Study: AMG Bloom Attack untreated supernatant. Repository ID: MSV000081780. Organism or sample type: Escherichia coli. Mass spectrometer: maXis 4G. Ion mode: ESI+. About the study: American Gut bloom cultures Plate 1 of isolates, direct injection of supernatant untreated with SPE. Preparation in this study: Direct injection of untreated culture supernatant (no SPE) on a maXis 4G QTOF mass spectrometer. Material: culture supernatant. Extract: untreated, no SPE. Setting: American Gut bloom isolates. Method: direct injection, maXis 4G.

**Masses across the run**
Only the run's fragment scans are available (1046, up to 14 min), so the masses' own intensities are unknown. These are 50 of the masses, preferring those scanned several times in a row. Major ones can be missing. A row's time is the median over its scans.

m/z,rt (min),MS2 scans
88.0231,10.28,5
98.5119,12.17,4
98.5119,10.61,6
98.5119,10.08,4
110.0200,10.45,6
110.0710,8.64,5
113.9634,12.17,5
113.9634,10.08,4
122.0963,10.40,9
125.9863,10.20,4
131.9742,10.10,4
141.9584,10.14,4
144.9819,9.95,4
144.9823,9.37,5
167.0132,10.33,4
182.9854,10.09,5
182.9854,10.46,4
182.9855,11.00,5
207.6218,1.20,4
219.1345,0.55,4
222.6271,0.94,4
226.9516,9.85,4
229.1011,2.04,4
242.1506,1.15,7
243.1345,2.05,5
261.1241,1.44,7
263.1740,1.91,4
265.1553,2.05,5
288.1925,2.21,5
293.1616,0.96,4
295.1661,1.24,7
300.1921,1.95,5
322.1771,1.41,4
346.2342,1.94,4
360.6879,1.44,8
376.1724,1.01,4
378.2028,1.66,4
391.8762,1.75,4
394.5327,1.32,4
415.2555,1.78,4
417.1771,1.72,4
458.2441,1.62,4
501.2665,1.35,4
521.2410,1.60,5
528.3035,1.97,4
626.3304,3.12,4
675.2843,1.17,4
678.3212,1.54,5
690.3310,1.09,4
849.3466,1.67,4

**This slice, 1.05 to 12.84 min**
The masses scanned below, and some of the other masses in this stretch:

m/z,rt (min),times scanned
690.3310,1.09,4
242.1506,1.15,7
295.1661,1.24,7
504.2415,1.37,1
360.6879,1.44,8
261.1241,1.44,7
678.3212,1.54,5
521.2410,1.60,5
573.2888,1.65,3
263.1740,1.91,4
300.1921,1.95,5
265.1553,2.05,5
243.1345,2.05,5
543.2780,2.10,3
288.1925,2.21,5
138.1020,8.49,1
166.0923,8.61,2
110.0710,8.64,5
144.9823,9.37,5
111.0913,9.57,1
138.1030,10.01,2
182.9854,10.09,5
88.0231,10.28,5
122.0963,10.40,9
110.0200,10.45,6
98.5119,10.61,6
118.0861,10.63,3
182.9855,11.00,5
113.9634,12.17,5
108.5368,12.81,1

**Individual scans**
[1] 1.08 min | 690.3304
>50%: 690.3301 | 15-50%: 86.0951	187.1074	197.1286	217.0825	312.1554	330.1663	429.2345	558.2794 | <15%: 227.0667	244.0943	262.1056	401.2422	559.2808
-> Ion C28H48N7O13+, likely [M+H]+ of C28H47N7O13; structure open.
Assigned peaks: m/z 690.3301 precursor; m/z 401.2422 C23H33N2O4+; m/z 244.0943 C10H10N7O+; m/z 197.1286 C10H17N2O2+; m/z 187.1074 C8H15N2O3+

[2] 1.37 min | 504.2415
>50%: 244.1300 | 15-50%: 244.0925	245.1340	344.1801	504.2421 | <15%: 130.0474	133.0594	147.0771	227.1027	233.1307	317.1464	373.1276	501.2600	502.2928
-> No confident match or formula.

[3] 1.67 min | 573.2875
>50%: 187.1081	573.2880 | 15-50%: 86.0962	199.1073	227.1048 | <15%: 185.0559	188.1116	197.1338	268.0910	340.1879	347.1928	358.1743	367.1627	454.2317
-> Ion C24H41N6O10+, likely [M+H]+ of C24H40N6O10; structure open.
Assigned peaks: m/z 573.2880 precursor; m/z 347.1928 C14H27N4O6+; m/z 227.1048 C11H11N6+; m/z 199.1073 C9H15N2O3+; m/z 187.1081 C8H15N2O3+; m/z 86.0962 C5H12N+

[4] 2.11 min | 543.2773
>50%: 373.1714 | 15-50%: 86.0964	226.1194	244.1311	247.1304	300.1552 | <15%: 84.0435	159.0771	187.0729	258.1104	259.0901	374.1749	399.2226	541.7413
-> Ion C23H39N6O9+, likely [M+H]+ of C23H38N6O9; structure open.
Assigned peaks: m/z 399.2226 C18H31N4O6+; m/z 373.1714 C15H25N4O7+; m/z 300.1552 C13H22N3O5+; m/z 247.1304 C11H15N6O+; m/z 226.1194 C10H16N3O3+; m/z 187.0729 C8H7N6+; m/z 159.0771 C6H11N2O3+; m/z 86.0964 C5H12N+; m/z 84.0435 C4H6NO+

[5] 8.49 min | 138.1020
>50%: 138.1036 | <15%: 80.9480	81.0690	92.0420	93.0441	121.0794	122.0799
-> Ion formula probably C7H12N3+. This scan alone may not settle the call.

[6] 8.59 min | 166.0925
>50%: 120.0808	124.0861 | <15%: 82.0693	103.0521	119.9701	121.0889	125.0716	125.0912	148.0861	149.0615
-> Unknown.

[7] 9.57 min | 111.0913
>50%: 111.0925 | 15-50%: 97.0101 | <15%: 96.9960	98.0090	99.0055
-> Composition C6H11N2+; not identified further. This scan alone may not settle the call.

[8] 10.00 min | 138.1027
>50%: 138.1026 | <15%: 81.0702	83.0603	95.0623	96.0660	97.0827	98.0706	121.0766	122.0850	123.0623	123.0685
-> Ion C7H12N3+, likely [M+H]+ of C7H11N3; structure open.

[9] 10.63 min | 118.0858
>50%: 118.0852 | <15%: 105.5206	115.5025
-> Ion formula probably C5H12NO2+. This scan alone may not settle the call.

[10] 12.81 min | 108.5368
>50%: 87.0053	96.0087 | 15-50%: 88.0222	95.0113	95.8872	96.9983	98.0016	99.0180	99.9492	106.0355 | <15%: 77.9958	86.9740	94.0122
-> No confident match or formula.

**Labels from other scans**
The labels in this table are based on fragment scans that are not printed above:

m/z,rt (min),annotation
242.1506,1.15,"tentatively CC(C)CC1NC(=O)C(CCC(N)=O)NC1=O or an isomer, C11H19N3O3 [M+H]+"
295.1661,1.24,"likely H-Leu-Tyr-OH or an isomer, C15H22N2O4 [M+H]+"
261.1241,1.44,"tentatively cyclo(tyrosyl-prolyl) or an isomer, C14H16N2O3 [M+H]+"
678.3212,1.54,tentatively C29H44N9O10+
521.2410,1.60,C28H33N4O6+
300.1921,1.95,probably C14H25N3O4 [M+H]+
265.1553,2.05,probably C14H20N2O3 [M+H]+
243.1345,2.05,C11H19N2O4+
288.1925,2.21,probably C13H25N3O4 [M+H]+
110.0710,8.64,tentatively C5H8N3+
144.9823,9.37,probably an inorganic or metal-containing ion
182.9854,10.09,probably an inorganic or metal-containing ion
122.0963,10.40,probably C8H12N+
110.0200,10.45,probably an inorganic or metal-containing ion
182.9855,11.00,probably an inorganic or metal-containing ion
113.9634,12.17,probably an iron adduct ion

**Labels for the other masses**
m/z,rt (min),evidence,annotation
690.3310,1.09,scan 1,probably C28H47N7O13 [M+H]+
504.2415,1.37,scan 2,no label
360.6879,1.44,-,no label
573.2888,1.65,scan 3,probably C24H40N6O10 [M+H]+
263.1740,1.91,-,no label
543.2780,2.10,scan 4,probably C23H38N6O9 [M+H]+
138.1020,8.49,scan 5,tentatively C7H12N3+
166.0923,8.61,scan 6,no label
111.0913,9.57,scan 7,probably C6H11N2+
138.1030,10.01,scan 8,probably C7H11N3 [M+H]+
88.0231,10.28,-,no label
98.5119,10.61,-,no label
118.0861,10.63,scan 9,tentatively C5H12NO2+
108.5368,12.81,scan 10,no label